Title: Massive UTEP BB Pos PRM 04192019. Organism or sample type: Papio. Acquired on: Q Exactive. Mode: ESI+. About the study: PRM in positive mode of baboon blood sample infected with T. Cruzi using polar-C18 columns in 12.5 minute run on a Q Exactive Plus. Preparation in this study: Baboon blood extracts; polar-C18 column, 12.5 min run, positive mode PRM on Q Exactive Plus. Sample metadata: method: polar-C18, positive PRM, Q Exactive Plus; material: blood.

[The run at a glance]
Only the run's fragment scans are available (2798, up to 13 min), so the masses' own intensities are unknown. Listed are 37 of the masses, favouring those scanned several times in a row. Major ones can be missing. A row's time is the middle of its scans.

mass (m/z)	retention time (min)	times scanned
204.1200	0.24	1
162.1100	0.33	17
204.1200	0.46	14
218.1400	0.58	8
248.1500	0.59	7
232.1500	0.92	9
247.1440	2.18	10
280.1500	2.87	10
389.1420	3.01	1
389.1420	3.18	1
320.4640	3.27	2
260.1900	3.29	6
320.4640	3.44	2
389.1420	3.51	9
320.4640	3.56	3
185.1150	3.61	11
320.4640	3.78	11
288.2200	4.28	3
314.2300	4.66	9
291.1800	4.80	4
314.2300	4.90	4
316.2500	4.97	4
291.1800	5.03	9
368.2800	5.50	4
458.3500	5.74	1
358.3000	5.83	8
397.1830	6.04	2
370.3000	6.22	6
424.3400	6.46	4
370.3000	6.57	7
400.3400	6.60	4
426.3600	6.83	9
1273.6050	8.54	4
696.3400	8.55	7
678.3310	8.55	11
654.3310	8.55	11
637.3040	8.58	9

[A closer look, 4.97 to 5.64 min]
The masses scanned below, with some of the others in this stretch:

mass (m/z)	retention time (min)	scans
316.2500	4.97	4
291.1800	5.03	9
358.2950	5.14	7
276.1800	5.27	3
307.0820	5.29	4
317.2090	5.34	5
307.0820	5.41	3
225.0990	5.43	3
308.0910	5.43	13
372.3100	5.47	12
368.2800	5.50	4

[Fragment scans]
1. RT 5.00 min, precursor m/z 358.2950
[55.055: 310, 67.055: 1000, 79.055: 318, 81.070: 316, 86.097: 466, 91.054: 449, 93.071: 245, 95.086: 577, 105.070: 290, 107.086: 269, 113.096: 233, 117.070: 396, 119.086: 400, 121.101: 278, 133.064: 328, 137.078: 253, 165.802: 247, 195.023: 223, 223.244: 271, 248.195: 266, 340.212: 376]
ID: Best ion formula, uncertain: C20H40NO4+.
Peak formulas, by exact mass: 223.244 = C16H31+; 133.064 = C9H9O+; 121.101 = C9H13+; 119.086 = C9H11+; 117.070 = C9H9+; 113.096 = C7H13O+; 107.086 = C8H11+; 105.070 = C8H9+; 95.086 = C7H11+; 93.071 = C7H9+; 91.054 = C7H7+; 86.097 = C5H12N+; 81.070 = C6H9+; 79.055 = C6H7+; 67.055 = C5H7+; 55.055 = C4H7+

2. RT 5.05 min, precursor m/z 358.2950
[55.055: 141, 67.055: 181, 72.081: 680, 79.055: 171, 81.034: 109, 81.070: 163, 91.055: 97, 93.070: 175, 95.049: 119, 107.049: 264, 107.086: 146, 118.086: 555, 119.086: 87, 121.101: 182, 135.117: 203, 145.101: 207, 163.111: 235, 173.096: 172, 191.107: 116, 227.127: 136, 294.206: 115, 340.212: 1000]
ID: Best ion formula, uncertain: C20H40NO4+. This scan alone may not settle the call.
Peak formulas, by exact mass: 191.107 = C12H15O2+; 173.096 = C12H13O+; 163.111 = C11H15O+; 145.101 = C11H13+; 135.117 = C10H15+; 121.101 = C9H13+; 119.086 = C9H11+; 118.086 = C5H12NO2+; 107.086 = C8H11+; 107.049 = C7H7O+; 95.049 = C6H7O+; 93.070 = C7H9+; 91.055 = C7H7+; 81.070 = C6H9+; 81.034 = C5H5O+; 79.055 = C6H7+; 72.081 = C4H10N+; 67.055 = C5H7+; 55.055 = C4H7+

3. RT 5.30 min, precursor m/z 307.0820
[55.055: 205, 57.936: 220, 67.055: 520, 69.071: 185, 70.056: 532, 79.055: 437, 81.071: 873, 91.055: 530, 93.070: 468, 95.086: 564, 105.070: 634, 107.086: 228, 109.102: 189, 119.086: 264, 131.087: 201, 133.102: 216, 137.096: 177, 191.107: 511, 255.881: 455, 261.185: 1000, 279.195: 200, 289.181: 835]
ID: Low-mass fragments fit 133.102 C10H13+, 131.087 C10H11+, 109.102 C8H13+, 107.086 C8H11+, 105.070 C8H9+, 95.086 C7H11+, 93.070 C7H9+, 91.055 C7H7+, 81.071 C6H9+, 79.055 C6H7+, 69.071 C5H9+, 67.055 C5H7+, 55.055 C4H7+. Commonly read as 91.055 (benzyl or tropylium), though other structures fit.

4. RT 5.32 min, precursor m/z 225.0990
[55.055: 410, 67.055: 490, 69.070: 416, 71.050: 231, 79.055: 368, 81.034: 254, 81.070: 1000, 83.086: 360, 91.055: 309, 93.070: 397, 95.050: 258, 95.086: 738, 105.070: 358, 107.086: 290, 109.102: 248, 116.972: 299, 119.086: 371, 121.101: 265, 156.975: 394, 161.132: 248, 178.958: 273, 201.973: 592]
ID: Low-mass fragments fit 121.101 C9H13+, 119.086 C9H11+, 109.102 C8H13+, 107.086 C8H11+, 105.070 C8H9+, 95.086 C7H11+, 93.070 C7H9+, 91.055 C7H7+, 83.086 C6H11+, 81.070 C6H9+, 79.055 C6H7+, 69.070 C5H9+, 67.055 C5H7+, 55.055 C4H7+. Commonly read as 91.055 (benzyl or tropylium), though other structures fit.

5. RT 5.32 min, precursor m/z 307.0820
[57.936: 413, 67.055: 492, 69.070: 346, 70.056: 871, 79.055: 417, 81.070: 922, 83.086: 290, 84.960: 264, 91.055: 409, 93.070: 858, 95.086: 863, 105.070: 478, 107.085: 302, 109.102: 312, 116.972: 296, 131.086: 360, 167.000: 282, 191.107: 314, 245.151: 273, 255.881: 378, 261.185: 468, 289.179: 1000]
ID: Best ion formula, uncertain: C16H11N4O3+. This spectrum alone may not be enough to confirm it.

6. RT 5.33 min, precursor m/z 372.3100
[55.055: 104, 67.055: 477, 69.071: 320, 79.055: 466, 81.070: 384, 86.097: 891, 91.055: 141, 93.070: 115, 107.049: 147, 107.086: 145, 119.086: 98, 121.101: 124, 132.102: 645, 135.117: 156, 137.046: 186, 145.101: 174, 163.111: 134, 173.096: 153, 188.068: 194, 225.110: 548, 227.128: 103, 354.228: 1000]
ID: Best ion formula, uncertain: C21H42NO4+. This scan alone may not settle the call.
Peak formulas, by exact mass: 173.096 = C12H13O+; 163.111 = C11H15O+; 145.101 = C11H13+; 135.117 = C10H15+; 132.102 = C6H14NO2+; 121.101 = C9H13+; 119.086 = C9H11+; 107.086 = C8H11+; 107.049 = C7H7O+; 93.070 = C7H9+; 91.055 = C7H7+; 86.097 = C5H12N+; 81.070 = C6H9+; 79.055 = C6H7+; 69.071 = C5H9+; 67.055 = C5H7+; 55.055 = C4H7+

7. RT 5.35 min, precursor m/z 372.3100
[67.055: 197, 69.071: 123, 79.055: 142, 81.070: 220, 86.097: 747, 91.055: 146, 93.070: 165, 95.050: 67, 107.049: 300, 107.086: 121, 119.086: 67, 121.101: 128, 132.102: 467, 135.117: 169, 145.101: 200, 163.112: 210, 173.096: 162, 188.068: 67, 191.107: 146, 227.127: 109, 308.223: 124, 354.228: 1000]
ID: Best ion formula, uncertain: C21H42NO4+. This scan alone may not settle the call.
Peak formulas, by exact mass: 191.107 = C12H15O2+; 173.096 = C12H13O+; 163.112 = C11H15O+; 145.101 = C11H13+; 135.117 = C10H15+; 132.102 = C6H14NO2+; 121.101 = C9H13+; 119.086 = C9H11+; 107.086 = C8H11+; 107.049 = C7H7O+; 95.050 = C6H7O+; 93.070 = C7H9+; 91.055 = C7H7+; 86.097 = C5H12N+; 81.070 = C6H9+; 79.055 = C6H7+; 69.071 = C5H9+; 67.055 = C5H7+

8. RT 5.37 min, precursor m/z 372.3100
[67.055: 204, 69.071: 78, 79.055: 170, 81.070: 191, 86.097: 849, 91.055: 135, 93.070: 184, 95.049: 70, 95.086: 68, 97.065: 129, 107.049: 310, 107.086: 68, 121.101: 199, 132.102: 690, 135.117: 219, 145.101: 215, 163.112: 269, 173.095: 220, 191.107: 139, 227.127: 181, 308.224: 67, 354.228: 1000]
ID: Best ion formula, uncertain: C21H42NO4+. This scan alone may not settle the call.
Peak formulas, by exact mass: 191.107 = C12H15O2+; 173.095 = C12H13O+; 163.112 = C11H15O+; 145.101 = C11H13+; 135.117 = C10H15+; 132.102 = C6H14NO2+; 121.101 = C9H13+; 107.086 = C8H11+; 107.049 = C7H7O+; 97.065 = C6H9O+; 95.086 = C7H11+; 95.049 = C6H7O+; 93.070 = C7H9+; 91.055 = C7H7+; 86.097 = C5H12N+; 81.070 = C6H9+; 79.055 = C6H7+; 69.071 = C5H9+; 67.055 = C5H7+

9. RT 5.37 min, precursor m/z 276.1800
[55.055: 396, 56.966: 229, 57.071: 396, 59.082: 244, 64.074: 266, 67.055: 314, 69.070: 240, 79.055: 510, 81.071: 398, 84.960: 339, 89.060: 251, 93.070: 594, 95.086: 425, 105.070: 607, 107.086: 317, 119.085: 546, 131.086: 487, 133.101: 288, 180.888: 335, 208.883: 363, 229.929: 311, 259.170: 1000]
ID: Best ion formula, uncertain: C13H26NO5+.
Peak formulas, by exact mass: 133.101 = C10H13+; 131.086 = C10H11+; 119.085 = C9H11+; 107.086 = C8H11+; 105.070 = C8H9+; 95.086 = C7H11+; 93.070 = C7H9+; 89.060 = C4H9O2+; 81.071 = C6H9+; 79.055 = C6H7+; 69.070 = C5H9+; 67.055 = C5H7+; 57.071 = C4H9+; 55.055 = C4H7+

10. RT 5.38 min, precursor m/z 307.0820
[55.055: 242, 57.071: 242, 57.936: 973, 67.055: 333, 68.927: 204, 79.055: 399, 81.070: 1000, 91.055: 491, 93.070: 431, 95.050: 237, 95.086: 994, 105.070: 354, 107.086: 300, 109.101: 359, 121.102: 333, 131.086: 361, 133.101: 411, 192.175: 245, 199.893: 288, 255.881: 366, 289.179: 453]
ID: Best ion formula, uncertain: C15H15O7+. This spectrum alone may not be enough to confirm it.
Peak formulas, by exact mass: 131.086 = C10H11+; 107.086 = C8H11+; 105.070 = C8H9+; 95.086 = C7H11+; 95.050 = C6H7O+; 93.070 = C7H9+; 91.055 = C7H7+; 81.070 = C6H9+; 79.055 = C6H7+; 67.055 = C5H7+; 57.071 = C4H9+; 55.055 = C4H7+

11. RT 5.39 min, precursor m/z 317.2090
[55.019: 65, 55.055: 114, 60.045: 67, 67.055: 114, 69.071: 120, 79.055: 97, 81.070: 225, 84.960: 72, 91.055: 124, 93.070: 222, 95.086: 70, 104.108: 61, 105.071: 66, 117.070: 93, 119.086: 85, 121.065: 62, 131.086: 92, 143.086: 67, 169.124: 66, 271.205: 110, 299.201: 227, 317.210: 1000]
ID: Composition C20H29O3+; not identified further. Class: Fatty Acyls.
Peak formulas, by exact mass: 317.210 = C20H29O3+ (precursor); 299.201 = C20H27O2+; 271.205 = C19H27O+; 169.124 = C10H17O2+; 143.086 = C11H11+; 131.086 = C10H11+; 121.065 = C8H9O+; 119.086 = C9H11+; 117.070 = C9H9+; 105.071 = C8H9+; 95.086 = C7H11+; 93.070 = C7H9+; 91.055 = C7H7+; 81.070 = C6H9+; 79.055 = C6H7+; 69.071 = C5H9+; 67.055 = C5H7+; 55.055 = C4H7+; 55.019 = C3H3O+

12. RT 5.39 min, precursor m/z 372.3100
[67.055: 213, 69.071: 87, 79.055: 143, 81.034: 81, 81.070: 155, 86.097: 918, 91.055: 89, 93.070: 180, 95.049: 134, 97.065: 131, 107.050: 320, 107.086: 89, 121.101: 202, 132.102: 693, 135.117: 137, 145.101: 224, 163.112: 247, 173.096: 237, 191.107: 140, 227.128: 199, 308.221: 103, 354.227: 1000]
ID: Best ion formula, uncertain: C21H42NO4+. This scan alone may not settle the call.
Peak formulas, by exact mass: 191.107 = C12H15O2+; 173.096 = C12H13O+; 163.112 = C11H15O+; 145.101 = C11H13+; 135.117 = C10H15+; 132.102 = C6H14NO2+; 121.101 = C9H13+; 107.086 = C8H11+; 107.050 = C7H7O+; 97.065 = C6H9O+; 95.049 = C6H7O+; 93.070 = C7H9+; 91.055 = C7H7+; 86.097 = C5H12N+; 81.070 = C6H9+; 81.034 = C5H5O+; 79.055 = C6H7+; 69.071 = C5H9+; 67.055 = C5H7+

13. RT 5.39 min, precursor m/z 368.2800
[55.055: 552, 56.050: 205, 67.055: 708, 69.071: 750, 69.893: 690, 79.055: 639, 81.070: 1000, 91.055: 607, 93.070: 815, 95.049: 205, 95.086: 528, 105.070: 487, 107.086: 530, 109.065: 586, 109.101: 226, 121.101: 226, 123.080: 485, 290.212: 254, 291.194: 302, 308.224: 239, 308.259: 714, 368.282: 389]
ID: Composition C21H38NO4+; not identified further.
Peak formulas, by exact mass: 368.282 = C21H38NO4+ (precursor); 308.259 = C19H34NO2+; 308.224 = C18H30NO3+; 291.194 = C18H27O3+; 290.212 = C18H28NO2+; 123.080 = C8H11O+; 121.101 = C9H13+; 109.101 = C8H13+; 109.065 = C7H9O+; 107.086 = C8H11+; 105.070 = C8H9+; 95.086 = C7H11+; 95.049 = C6H7O+; 93.070 = C7H9+; 91.055 = C7H7+; 81.070 = C6H9+; 79.055 = C6H7+; 69.071 = C5H9+; 67.055 = C5H7+; 56.050 = C3H6N+; 55.055 = C4H7+

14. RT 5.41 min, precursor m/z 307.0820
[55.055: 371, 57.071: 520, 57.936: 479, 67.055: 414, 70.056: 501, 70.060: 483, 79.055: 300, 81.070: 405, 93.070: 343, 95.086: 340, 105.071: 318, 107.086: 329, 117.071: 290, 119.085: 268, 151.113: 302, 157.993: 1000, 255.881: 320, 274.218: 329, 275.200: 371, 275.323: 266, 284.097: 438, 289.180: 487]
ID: Best ion formula, uncertain: C16H11N4O3+. This spectrum alone may not be enough to confirm it.

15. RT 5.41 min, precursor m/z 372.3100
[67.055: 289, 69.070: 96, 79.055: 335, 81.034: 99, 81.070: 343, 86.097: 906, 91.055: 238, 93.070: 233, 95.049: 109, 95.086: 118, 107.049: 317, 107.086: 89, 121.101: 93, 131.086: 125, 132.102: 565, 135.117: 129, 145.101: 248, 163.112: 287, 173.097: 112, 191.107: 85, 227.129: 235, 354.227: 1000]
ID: Best ion formula, uncertain: C21H42NO4+. This scan alone may not settle the call.
Peak formulas, by exact mass: 191.107 = C12H15O2+; 173.097 = C12H13O+; 163.112 = C11H15O+; 145.101 = C11H13+; 135.117 = C10H15+; 132.102 = C6H14NO2+; 131.086 = C10H11+; 121.101 = C9H13+; 107.086 = C8H11+; 107.049 = C7H7O+; 95.086 = C7H11+; 95.049 = C6H7O+; 93.070 = C7H9+; 91.055 = C7H7+; 86.097 = C5H12N+; 81.070 = C6H9+; 81.034 = C5H5O+; 79.055 = C6H7+; 69.070 = C5H9+; 67.055 = C5H7+

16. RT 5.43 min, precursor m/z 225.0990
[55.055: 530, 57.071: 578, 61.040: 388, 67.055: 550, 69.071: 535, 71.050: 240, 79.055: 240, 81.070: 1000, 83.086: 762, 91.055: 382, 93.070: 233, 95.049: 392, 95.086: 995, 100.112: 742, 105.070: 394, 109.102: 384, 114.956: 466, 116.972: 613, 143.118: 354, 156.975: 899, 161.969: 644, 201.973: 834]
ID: Low-mass fragments fit 109.102 C8H13+, 105.070 C8H9+, 100.112 C6H14N+, 95.086 C7H11+, 93.070 C7H9+, 91.055 C7H7+, 83.086 C6H11+, 81.070 C6H9+, 79.055 C6H7+, 69.071 C5H9+, 67.055 C5H7+, 57.071 C4H9+, 55.055 C4H7+. Commonly read as 91.055 (benzyl or tropylium), though other structures fit.

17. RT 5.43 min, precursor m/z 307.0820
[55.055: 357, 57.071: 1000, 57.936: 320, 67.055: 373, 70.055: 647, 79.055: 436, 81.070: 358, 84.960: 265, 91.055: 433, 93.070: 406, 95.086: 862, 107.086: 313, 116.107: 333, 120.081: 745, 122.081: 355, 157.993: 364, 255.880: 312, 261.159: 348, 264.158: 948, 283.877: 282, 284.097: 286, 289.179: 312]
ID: Best ion formula, uncertain: C16H11N4O3+. This spectrum alone may not be enough to confirm it.

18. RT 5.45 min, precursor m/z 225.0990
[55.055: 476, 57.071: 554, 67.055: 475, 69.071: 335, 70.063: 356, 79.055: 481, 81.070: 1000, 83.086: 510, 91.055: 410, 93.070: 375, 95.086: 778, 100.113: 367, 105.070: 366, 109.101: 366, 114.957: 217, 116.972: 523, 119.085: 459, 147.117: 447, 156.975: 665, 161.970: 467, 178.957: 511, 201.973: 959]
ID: Low-mass fragments fit 109.101 C8H13+, 105.070 C8H9+, 100.113 C6H14N+, 95.086 C7H11+, 93.070 C7H9+, 91.055 C7H7+, 83.086 C6H11+, 81.070 C6H9+, 79.055 C6H7+, 69.071 C5H9+, 67.055 C5H7+, 57.071 C4H9+, 55.055 C4H7+. Commonly read as 91.055 (benzyl or tropylium), though other structures fit.

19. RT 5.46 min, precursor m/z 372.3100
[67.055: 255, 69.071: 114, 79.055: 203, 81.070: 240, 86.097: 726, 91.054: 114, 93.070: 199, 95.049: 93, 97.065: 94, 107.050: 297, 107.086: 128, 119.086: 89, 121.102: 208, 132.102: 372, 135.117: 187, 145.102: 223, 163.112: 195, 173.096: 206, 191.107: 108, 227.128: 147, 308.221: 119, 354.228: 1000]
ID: Best ion formula, uncertain: C21H42NO4+. This scan alone may not settle the call.
Peak formulas, by exact mass: 191.107 = C12H15O2+; 173.096 = C12H13O+; 163.112 = C11H15O+; 145.102 = C11H13+; 135.117 = C10H15+; 132.102 = C6H14NO2+; 121.102 = C9H13+; 119.086 = C9H11+; 107.086 = C8H11+; 107.050 = C7H7O+; 97.065 = C6H9O+; 95.049 = C6H7O+; 93.070 = C7H9+; 91.054 = C7H7+; 86.097 = C5H12N+; 81.070 = C6H9+; 79.055 = C6H7+; 69.071 = C5H9+; 67.055 = C5H7+

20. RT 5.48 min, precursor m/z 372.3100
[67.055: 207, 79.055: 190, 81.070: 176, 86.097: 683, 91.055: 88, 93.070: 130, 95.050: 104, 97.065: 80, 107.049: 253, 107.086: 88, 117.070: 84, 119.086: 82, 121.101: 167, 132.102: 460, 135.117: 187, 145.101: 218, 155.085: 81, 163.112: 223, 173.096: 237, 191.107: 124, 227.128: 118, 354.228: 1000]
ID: Best ion formula, uncertain: C21H42NO4+. This scan alone may not settle the call.
Peak formulas, by exact mass: 191.107 = C12H15O2+; 173.096 = C12H13O+; 163.112 = C11H15O+; 155.085 = C12H11+; 145.101 = C11H13+; 135.117 = C10H15+; 132.102 = C6H14NO2+; 121.101 = C9H13+; 119.086 = C9H11+; 117.070 = C9H9+; 107.086 = C8H11+; 107.049 = C7H7O+; 97.065 = C6H9O+; 95.050 = C6H7O+; 93.070 = C7H9+; 91.055 = C7H7+; 86.097 = C5H12N+; 81.070 = C6H9+; 79.055 = C6H7+; 67.055 = C5H7+

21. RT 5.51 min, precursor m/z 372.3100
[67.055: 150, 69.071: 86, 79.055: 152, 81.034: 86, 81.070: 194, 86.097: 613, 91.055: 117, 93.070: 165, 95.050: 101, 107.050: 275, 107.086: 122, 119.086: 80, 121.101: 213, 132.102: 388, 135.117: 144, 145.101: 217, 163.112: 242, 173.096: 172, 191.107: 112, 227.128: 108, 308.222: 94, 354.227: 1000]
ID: Best ion formula, uncertain: C21H42NO4+. This scan alone may not settle the call.
Peak formulas, by exact mass: 191.107 = C12H15O2+; 173.096 = C12H13O+; 163.112 = C11H15O+; 145.101 = C11H13+; 135.117 = C10H15+; 132.102 = C6H14NO2+; 121.101 = C9H13+; 119.086 = C9H11+; 107.086 = C8H11+; 107.050 = C7H7O+; 95.050 = C6H7O+; 93.070 = C7H9+; 91.055 = C7H7+; 86.097 = C5H12N+; 81.070 = C6H9+; 81.034 = C5H5O+; 79.055 = C6H7+; 69.071 = C5H9+; 67.055 = C5H7+

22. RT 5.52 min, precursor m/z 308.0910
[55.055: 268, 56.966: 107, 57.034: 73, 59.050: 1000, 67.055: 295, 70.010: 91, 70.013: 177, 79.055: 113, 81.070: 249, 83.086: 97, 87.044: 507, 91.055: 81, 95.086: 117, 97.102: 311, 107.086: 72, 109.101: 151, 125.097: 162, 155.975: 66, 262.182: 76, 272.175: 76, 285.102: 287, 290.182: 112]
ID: Low-mass fragments fit 109.101 C8H13+, 107.086 C8H11+, 97.102 C7H13+, 95.086 C7H11+, 91.055 C7H7+, 87.044 C4H7O2+, 83.086 C6H11+, 81.070 C6H9+, 79.055 C6H7+, 67.055 C5H7+, 59.050 C3H7O+, 57.034 C3H5O+, 55.055 C4H7+. Formula candidates: C18H14NO4+ 0.47.

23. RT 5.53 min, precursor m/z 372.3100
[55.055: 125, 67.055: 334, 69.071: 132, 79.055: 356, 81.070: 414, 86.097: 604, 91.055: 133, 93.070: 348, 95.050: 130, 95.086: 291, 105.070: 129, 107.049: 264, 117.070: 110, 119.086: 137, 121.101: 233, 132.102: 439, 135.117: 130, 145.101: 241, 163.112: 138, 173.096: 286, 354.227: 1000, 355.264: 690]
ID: Best ion formula, uncertain: C21H42NO4+. This scan alone may not settle the call.
Peak formulas, by exact mass: 173.096 = C12H13O+; 163.112 = C11H15O+; 145.101 = C11H13+; 135.117 = C10H15+; 132.102 = C6H14NO2+; 121.101 = C9H13+; 119.086 = C9H11+; 117.070 = C9H9+; 107.049 = C7H7O+; 105.070 = C8H9+; 95.086 = C7H11+; 95.050 = C6H7O+; 93.070 = C7H9+; 91.055 = C7H7+; 86.097 = C5H12N+; 81.070 = C6H9+; 79.055 = C6H7+; 69.071 = C5H9+; 67.055 = C5H7+; 55.055 = C4H7+

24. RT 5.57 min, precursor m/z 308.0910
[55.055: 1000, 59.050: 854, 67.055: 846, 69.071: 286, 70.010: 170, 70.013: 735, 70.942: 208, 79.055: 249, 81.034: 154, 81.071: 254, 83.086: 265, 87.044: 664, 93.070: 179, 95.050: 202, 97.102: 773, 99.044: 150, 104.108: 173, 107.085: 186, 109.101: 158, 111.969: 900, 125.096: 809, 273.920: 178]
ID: Low-mass fragments fit 109.101 C8H13+, 104.108 C5H14NO+, 97.102 C7H13+, 93.070 C7H9+, 87.044 C4H7O2+, 83.086 C6H11+, 81.071 C6H9+, 79.055 C6H7+, 69.071 C5H9+, 67.055 C5H7+, 59.050 C3H7O+, 55.055 C4H7+. Commonly read as 104.108 (choline), though other structures fit.

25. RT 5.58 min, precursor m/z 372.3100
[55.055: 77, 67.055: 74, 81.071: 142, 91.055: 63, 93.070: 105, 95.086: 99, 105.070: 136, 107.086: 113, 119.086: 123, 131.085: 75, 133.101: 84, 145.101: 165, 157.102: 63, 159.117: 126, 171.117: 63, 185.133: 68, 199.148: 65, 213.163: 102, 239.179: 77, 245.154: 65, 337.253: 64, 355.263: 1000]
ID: Best ion formula, uncertain: C21H42NO4+. This scan alone may not settle the call. Much of the strong signal is not assigned to this ion.

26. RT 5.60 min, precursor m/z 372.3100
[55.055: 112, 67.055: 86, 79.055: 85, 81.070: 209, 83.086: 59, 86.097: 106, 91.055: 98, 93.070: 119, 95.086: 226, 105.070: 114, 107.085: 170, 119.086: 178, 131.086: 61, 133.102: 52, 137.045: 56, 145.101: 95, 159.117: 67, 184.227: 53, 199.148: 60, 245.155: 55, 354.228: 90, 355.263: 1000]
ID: Composition C21H42NO4+; not identified further. This scan alone may not settle the call.
Peak formulas, by exact mass: 199.148 = C15H19+; 159.117 = C12H15+; 145.101 = C11H13+; 133.102 = C10H13+; 131.086 = C10H11+; 119.086 = C9H11+; 107.085 = C8H11+; 105.070 = C8H9+; 95.086 = C7H11+; 93.070 = C7H9+; 91.055 = C7H7+; 86.097 = C5H12N+; 83.086 = C6H11+; 81.070 = C6H9+; 79.055 = C6H7+; 67.055 = C5H7+; 55.055 = C4H7+

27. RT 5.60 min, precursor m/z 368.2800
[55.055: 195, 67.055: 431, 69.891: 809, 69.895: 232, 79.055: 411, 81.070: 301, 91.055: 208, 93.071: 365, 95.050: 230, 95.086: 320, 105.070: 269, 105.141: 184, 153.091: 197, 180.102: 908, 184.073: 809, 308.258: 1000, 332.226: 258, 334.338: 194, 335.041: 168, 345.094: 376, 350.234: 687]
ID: Losses from the precursor: C2H4O2 to 308.258. Low-mass fragments fit 105.070 C8H9+, 95.086 C7H11+, 93.071 C7H9+, 91.055 C7H7+, 81.070 C6H9+, 79.055 C6H7+, 67.055 C5H7+, 55.055 C4H7+. Commonly read as 91.055 (benzyl or tropylium), though other structures fit.

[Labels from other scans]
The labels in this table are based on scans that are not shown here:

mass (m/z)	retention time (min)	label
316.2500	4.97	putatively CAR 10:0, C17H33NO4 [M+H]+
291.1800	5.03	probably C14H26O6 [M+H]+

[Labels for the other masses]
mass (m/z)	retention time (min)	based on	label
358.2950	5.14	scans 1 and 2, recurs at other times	tentatively C20H40NO4+ (perhaps background, or a peak's tail)
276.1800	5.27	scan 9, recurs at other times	tentatively C13H26NO5+ (perhaps background, or a peak's tail)
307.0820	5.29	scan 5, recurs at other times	tentatively C16H11N4O3+ (perhaps background, or a peak's tail)
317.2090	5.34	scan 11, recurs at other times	C20H29O3+ (perhaps background, or a peak's tail)
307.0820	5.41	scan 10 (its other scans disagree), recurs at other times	tentatively C15H15O7+ (perhaps background, or a peak's tail)
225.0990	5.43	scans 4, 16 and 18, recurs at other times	unlabelled (perhaps background, or a peak's tail)
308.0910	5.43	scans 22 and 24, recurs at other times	unlabelled (perhaps background, or a peak's tail)
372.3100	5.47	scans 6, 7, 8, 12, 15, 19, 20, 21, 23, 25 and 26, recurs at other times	tentatively C21H42NO4+ (perhaps background, or a peak's tail)
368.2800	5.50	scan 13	C21H38NO4+